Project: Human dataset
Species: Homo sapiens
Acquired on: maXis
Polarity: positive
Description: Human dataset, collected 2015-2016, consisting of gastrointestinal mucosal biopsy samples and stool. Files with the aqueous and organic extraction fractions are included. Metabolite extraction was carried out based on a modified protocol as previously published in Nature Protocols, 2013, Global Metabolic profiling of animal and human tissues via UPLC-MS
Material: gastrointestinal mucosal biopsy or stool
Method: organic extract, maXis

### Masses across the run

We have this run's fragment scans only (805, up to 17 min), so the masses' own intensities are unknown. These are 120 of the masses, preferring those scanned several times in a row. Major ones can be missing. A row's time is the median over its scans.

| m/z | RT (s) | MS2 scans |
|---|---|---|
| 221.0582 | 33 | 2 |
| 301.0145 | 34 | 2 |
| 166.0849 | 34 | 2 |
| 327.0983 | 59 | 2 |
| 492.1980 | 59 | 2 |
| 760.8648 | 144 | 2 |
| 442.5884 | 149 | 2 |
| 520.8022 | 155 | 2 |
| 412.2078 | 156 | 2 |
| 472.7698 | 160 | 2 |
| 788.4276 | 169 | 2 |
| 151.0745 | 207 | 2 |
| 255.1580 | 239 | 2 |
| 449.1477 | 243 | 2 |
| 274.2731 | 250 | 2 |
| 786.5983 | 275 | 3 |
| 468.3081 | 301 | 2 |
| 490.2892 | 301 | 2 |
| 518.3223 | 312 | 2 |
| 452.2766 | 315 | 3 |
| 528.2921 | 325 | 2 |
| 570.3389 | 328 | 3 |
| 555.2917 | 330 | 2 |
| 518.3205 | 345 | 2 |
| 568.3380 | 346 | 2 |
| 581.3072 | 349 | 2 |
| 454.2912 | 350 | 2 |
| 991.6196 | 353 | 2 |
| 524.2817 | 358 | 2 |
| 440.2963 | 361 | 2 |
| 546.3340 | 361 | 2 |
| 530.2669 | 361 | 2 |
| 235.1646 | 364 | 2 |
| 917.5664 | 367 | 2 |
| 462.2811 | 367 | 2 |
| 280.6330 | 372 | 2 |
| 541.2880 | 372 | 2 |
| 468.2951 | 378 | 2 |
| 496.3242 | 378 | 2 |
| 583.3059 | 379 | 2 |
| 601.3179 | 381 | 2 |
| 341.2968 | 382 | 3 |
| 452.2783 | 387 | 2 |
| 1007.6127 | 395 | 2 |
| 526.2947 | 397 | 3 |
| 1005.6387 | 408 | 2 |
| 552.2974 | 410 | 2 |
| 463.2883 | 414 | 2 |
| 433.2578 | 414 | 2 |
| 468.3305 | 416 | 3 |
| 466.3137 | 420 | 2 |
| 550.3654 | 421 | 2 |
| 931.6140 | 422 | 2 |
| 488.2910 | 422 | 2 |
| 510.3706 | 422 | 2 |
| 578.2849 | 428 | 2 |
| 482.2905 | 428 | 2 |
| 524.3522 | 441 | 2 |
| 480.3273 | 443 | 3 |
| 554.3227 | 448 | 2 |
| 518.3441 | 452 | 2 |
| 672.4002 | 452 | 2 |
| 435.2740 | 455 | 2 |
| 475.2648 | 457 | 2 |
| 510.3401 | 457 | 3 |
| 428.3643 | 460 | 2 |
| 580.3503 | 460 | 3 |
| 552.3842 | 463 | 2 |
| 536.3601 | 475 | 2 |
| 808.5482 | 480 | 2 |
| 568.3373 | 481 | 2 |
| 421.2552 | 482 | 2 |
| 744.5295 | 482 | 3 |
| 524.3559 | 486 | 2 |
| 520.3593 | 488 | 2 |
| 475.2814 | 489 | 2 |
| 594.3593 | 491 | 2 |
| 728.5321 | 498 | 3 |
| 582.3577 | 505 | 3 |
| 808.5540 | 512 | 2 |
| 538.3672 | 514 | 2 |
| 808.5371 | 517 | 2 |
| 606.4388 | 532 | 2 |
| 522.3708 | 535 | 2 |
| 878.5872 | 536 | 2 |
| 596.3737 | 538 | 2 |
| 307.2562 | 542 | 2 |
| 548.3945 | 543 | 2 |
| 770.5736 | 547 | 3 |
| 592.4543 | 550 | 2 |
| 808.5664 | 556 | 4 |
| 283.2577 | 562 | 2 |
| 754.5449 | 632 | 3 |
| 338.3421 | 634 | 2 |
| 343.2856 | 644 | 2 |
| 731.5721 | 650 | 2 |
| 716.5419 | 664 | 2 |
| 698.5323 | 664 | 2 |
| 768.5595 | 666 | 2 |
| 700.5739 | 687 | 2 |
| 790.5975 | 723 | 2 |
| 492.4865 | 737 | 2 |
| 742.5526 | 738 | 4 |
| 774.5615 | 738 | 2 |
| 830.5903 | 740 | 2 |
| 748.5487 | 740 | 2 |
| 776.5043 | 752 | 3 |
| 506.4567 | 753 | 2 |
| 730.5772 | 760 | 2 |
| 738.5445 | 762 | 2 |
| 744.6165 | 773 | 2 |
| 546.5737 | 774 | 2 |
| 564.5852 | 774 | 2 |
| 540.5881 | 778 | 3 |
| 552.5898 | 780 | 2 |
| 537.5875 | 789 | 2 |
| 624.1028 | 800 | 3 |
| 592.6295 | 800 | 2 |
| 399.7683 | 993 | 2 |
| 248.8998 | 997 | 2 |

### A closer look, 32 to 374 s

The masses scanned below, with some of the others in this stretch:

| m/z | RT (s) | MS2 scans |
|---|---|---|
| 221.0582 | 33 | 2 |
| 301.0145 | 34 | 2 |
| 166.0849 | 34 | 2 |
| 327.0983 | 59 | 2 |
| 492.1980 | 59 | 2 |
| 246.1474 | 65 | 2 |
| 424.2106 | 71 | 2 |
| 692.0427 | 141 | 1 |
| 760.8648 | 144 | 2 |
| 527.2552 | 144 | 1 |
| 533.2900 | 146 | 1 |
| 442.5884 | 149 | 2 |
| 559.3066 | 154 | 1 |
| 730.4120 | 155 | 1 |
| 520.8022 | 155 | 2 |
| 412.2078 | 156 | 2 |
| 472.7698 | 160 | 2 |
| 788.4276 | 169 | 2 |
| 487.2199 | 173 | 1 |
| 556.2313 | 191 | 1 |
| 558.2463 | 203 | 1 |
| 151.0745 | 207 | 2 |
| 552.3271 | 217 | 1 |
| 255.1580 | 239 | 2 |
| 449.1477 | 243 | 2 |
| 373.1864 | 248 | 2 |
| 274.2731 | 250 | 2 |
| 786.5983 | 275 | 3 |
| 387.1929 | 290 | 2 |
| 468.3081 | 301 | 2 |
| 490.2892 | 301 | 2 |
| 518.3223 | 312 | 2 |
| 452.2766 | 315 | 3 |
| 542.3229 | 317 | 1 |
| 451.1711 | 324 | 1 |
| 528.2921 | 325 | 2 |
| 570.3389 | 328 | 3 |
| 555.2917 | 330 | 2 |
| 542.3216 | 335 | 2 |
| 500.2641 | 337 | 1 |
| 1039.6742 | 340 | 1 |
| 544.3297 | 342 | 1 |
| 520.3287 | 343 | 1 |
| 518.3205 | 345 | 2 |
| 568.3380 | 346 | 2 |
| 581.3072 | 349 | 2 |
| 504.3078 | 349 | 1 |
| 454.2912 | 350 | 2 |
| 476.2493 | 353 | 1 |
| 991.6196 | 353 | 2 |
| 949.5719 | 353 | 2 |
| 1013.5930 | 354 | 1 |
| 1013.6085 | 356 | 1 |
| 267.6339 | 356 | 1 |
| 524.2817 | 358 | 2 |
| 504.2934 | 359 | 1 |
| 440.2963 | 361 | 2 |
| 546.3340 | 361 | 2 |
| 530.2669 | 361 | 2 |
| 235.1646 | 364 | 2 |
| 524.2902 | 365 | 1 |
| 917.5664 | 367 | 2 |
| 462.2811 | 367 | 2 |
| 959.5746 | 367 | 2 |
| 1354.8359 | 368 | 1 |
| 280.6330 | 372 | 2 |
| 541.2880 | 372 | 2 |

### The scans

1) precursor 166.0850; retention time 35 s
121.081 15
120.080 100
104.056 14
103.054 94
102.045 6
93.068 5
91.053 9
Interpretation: C9H11NO2, seen as [M+H]+; assigned to Phenylalanine, NC(Cc1ccccc1)C(=O)O.
Fragment ions:
91.053 C7H7+ benzyl/tropylium
93.068 C7H9+ from *Cc1ccccc1
103.054 C8H7+ (loss of CH5NO2)
120.080 C8H10N+ phenylalanine immonium
Possible structures for C9H11NO2 [M+H]+ (probability):
Phenylalanine, NC(Cc1ccccc1)C(=O)O 91%
none of these 9%

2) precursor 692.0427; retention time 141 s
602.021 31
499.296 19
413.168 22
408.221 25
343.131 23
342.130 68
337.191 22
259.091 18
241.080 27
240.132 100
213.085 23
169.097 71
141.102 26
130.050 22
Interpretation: Small ions: 130.050 C5H8NO3+. Formula: undetermined. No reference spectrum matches.

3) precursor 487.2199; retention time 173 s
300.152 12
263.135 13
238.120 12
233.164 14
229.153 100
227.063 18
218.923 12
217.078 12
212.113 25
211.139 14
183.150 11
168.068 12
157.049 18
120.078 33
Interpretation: Formula: undetermined. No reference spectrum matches.

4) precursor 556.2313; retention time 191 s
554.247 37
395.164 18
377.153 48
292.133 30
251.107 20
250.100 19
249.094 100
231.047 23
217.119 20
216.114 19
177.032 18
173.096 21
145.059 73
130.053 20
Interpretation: Small ions: 145.059 C5H9N2O3+. Formula: undetermined. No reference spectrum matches.

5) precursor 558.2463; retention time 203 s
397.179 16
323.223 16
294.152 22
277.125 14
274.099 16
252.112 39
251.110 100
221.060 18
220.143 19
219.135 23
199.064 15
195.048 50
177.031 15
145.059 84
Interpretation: Small ions: 145.059 C5H9N2O3+. Formula: undetermined. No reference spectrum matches.

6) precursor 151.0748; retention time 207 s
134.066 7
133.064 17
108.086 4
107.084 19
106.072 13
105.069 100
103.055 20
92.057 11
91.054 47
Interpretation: Ion C9H11O2+, likely [M+H]+ of C9H10O2; structure open.
Fragment ions:
91.054 C7H7+ (loss of C2H4O2)
103.055 C8H7+ (loss of CH4O2)
105.069 C8H9+ (loss of CH2O2)
107.084 C8H11+ (loss of CO2)
133.064 C9H9O+ (loss of H2O)
Possible structures for C9H10O2 [M+H]+ (probability):
3,5-dimethylbenzoic acid, Cc1cc(C)cc(C(=O)O)c1 12%
3,4-Dimethylbenzoic acid, Cc1ccc(C(=O)O)cc1C 5%
2,4-dimethylbenzoic acid, Cc1ccc(C(=O)O)c(C)c1 4%
none of these 79%

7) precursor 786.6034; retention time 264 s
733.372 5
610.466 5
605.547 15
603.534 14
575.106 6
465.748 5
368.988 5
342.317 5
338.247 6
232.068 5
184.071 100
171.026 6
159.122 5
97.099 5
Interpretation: phosphatidylcholine; PC 36:2; C44H84NO8P; [M+H]+.
Fragment ions:
184.071 C5H15NO4P+
342.317 C24H40N+
603.534 C39H71O4+
605.547 C39H73O4+

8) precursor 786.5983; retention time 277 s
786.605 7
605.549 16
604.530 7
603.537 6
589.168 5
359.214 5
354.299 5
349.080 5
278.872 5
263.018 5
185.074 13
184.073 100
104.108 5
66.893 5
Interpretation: Ion formula C44H85NO8P+; adduct and structure open. Likely class: Glycerophospholipids.
Fragment ions:
104.108 C5H14NO+
184.073 C5H15NO4P+
354.299 C21H40NO3+
604.530 C38H70NO4+
605.549 C39H73O4+
786.605 C44H85NO8P+ (precursor)

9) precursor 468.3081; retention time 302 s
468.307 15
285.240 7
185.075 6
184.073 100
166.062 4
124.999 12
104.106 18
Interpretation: lysophosphatidylcholine; LPC 14:0; C22H46NO7P; [M+H]+.
Fragment ions:
104.106 C5H14NO+
124.999 C2H6O4P+
166.062 C5H13NO3P+
184.073 C5H15NO4P+
285.240 C17H33O3+
468.307 C22H47NO7P+ (precursor)

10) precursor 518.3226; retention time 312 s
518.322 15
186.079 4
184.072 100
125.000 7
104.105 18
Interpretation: Lipid: LPC 18:3 (C26H48NO7P, [M+H]+).
Fragment ions:
125.000 C2H6O4P+
184.072 C5H15NO4P+
518.322 C26H49NO7P+ (precursor)

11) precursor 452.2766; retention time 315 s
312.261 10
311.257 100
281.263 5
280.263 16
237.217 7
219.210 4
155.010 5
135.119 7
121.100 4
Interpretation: [M+H]+ of LPE 16:1, C21H42NO7P (rule-based lipid annotation).
Fragment ions:
121.100 C9H13+
155.010 C3H8O5P+
219.210 C16H27+
280.263 C18H34NO+
311.257 C19H35O3+

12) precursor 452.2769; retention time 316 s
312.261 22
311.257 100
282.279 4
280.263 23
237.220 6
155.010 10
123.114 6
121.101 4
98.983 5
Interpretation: Level 3: LPE 16:1 | C21H42NO7P | [M+H]+. The chain is known only by its carbons and double bonds.
Fragment ions:
98.983 H4O4P+
121.101 C9H13+
155.010 C3H8O5P+
237.220 C16H29O+
280.263 C18H34NO+
282.279 C18H36NO+
311.257 C19H35O3+

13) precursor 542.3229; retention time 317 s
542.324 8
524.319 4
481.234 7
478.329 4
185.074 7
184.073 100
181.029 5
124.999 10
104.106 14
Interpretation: lysophosphatidylcholine; LPC 20:5; C28H48NO7P; [M+H]+.
Fragment ions:
104.106 C5H14NO+
124.999 C2H6O4P+
184.073 C5H15NO4P+
542.324 C28H49NO7P+ (precursor)

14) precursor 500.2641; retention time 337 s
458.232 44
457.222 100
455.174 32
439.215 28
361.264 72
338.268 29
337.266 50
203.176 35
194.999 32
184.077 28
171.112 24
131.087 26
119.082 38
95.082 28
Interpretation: Formula: undetermined. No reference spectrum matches.

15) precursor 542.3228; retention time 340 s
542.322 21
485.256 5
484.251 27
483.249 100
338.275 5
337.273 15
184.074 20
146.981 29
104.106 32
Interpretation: Ion C26H50NNaO7P+, likely [M+Na]+ of C26H50NO7P; structure open.
Fragment ions:
104.106 C5H14NO+
146.981 C2H5NaO4P+
483.249 C23H41NaO7P+ (loss of C3H9N)
542.322 C26H50NNaO7P+ (precursor)

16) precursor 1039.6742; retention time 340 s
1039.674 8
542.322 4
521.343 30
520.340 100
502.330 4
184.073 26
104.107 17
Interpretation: Appears at about the same time as scan 15, and the two masses fit one molecule, C26H50NO7P, as [M+Na]+ there and [2M+H]+ here. The ion is then C52H101N2O14P2+.

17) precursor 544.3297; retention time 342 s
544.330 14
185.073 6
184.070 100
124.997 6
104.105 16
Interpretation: Ion formula C28H49NO7P+; adduct and structure open. What was isolated is the M+2 isotope of that ion.

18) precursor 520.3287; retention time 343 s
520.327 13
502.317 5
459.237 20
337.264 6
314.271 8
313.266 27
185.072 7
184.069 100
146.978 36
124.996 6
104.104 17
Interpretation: Ion formula probably C24H50NNaO7P+. What was isolated is the M+2 isotope of that ion.

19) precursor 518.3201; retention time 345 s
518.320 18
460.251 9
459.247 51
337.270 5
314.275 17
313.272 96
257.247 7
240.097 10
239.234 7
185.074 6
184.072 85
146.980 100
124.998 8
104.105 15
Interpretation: Tentatively the lipid LPC 16:0 (C24H50NO7P, [M+Na]+).
Fragment ions:
104.105 C5H14NO+
146.980 C2H5NaO4P+
239.234 C16H31O+
257.247 C16H33O2+
313.272 C19H37O3+
459.247 C21H41NaO7P+ (loss of C3H9N)
518.320 C24H50NNaO7P+ (precursor)

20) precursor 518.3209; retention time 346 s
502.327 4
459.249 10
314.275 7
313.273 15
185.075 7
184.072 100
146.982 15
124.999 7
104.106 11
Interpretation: Ion formula C24H50NNaO7P+; adduct and structure open.
Fragment ions:
104.106 C5H14NO+
146.982 C2H5NaO4P+
313.273 C19H37O3+
459.249 C21H41NaO7P+ (loss of C3H9N)

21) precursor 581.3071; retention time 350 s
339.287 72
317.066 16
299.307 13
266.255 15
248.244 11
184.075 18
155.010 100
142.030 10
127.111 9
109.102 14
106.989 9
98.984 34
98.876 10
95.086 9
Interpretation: Tentatively the lipid LPI 18:1 (C27H51O12P, [M+H-H2O]+).
Fragment ions:
95.086 C7H11+
98.984 H4O4P+
106.989 C2H4O3P+
109.102 C8H13+
127.111 C8H15O+
155.010 C3H8O5P+
339.287 C21H39O3+

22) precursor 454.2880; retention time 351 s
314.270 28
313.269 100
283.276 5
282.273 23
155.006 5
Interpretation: Ion formula C21H45NO7P+; adduct and structure open. A better scan would help confirm this.

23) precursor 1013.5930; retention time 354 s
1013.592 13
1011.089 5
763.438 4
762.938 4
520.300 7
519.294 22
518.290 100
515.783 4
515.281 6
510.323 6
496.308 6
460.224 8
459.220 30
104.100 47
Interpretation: Formula: undetermined. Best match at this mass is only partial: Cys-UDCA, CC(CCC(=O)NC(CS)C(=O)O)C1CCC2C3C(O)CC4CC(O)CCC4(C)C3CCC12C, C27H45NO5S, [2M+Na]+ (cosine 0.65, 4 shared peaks).

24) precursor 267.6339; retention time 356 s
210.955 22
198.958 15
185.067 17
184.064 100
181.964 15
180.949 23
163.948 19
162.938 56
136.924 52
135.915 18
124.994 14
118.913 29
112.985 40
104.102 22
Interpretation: Reads as inorganic or metal-containing ion. A better scan would help confirm this.

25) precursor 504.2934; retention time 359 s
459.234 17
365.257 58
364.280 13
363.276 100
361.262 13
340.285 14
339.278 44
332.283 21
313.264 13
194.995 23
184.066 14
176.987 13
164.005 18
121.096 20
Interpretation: Neutral losses: C2H7N to 459.234, C2H8NO4P to 363.276. Small ions: 121.096 C4H13N2O2+. Formula: undetermined. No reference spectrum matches.

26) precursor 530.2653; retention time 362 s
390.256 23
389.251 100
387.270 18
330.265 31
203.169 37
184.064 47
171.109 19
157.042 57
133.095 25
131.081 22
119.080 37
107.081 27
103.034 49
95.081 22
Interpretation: Small ions: 119.080 C4H11N2O2+, 107.081 C3H11N2O2+. Formula: undetermined. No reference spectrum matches.

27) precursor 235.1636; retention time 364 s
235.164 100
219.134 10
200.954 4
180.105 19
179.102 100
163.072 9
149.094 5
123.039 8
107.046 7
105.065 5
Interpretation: Neutral losses: C4H8 to 179.102. Formula candidates: C10H23N2O4+ 0.10. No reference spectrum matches.

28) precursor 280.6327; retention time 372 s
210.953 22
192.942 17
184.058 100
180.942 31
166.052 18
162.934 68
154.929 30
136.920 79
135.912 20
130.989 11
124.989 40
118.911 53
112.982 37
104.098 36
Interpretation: Reads as inorganic or metal-containing ion.

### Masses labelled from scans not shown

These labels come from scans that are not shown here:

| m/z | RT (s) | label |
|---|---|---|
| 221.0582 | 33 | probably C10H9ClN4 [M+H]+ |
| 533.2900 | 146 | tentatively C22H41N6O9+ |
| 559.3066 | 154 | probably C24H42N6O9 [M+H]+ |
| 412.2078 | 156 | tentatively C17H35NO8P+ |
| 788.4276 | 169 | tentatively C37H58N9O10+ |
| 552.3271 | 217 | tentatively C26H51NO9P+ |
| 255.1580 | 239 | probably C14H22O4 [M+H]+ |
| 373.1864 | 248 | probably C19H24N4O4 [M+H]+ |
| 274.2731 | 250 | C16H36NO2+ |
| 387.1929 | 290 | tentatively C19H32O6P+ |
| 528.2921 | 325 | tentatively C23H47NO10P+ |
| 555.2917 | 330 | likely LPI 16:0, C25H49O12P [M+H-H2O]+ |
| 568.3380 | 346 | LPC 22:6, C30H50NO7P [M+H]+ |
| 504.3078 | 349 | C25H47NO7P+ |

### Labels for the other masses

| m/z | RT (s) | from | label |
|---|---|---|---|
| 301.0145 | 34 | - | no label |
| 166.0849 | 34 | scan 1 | Phenylalanine, C9H11NO2 [M+H]+ |
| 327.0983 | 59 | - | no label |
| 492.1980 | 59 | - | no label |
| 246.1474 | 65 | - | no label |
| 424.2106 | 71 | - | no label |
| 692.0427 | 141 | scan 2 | no label |
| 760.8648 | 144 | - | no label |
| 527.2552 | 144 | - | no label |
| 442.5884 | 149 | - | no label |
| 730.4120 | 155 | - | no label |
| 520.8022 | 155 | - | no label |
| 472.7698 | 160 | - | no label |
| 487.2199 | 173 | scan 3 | no label |
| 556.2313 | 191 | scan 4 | no label |
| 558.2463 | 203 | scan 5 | no label |
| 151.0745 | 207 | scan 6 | probably C9H10O2 [M+H]+ |
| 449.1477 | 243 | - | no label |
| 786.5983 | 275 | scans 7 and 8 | PC 36:2, C44H84NO8P [M+H]+ |
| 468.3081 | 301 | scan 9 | LPC 14:0, C22H46NO7P [M+H]+ |
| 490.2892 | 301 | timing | probably [M+Na]+ of the molecule that gives 468.3081 (LPC 14:0) |
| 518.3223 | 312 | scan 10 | LPC 18:3, C26H48NO7P [M+H]+ |
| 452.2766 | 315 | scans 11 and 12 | LPE 16:1, C21H42NO7P [M+H]+ |
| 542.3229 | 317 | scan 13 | LPC 20:5, C28H48NO7P [M+H]+ |
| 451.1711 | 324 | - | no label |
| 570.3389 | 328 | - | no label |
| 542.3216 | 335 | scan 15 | probably C26H50NO7P [M+Na]+ |
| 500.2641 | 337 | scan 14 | no label |
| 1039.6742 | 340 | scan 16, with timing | probably [2M+H]+ of the molecule that gives 542.3216 (C26H50NO7P) |
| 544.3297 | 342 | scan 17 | perhaps an isotope peak of C28H49NO7P+ |
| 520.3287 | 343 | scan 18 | perhaps an isotope peak of C24H50NNaO7P+ |
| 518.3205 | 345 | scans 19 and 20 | tentatively LPC 16:0, C24H50NO7P [M+Na]+ |
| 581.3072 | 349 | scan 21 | tentatively LPI 18:1, C27H51O12P [M+H-H2O]+ |
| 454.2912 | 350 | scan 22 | probably C21H45NO7P+ |
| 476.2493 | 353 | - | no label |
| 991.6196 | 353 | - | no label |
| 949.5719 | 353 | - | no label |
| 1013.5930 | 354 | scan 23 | no label |
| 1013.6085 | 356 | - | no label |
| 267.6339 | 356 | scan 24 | probably an inorganic or metal-containing ion |
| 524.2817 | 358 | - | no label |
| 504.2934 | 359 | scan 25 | no label |
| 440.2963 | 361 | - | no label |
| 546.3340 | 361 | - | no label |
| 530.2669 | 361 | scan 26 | no label |
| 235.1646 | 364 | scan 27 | no label |
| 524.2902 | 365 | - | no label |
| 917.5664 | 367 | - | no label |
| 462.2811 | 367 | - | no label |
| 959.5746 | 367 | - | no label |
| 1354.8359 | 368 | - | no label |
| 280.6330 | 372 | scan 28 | probably an inorganic or metal-containing ion |
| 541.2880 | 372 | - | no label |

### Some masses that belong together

- At 301 s, 2 masses probably come from one molecule, LPC 14:0 (C22H46NO7P): 468.3081 [M+H]+ and 490.2892 [M+Na]+.
- At 335 s, 2 masses probably come from one molecule, C26H50NO7P: 542.3216 [M+Na]+ and 1039.6742 [2M+H]+.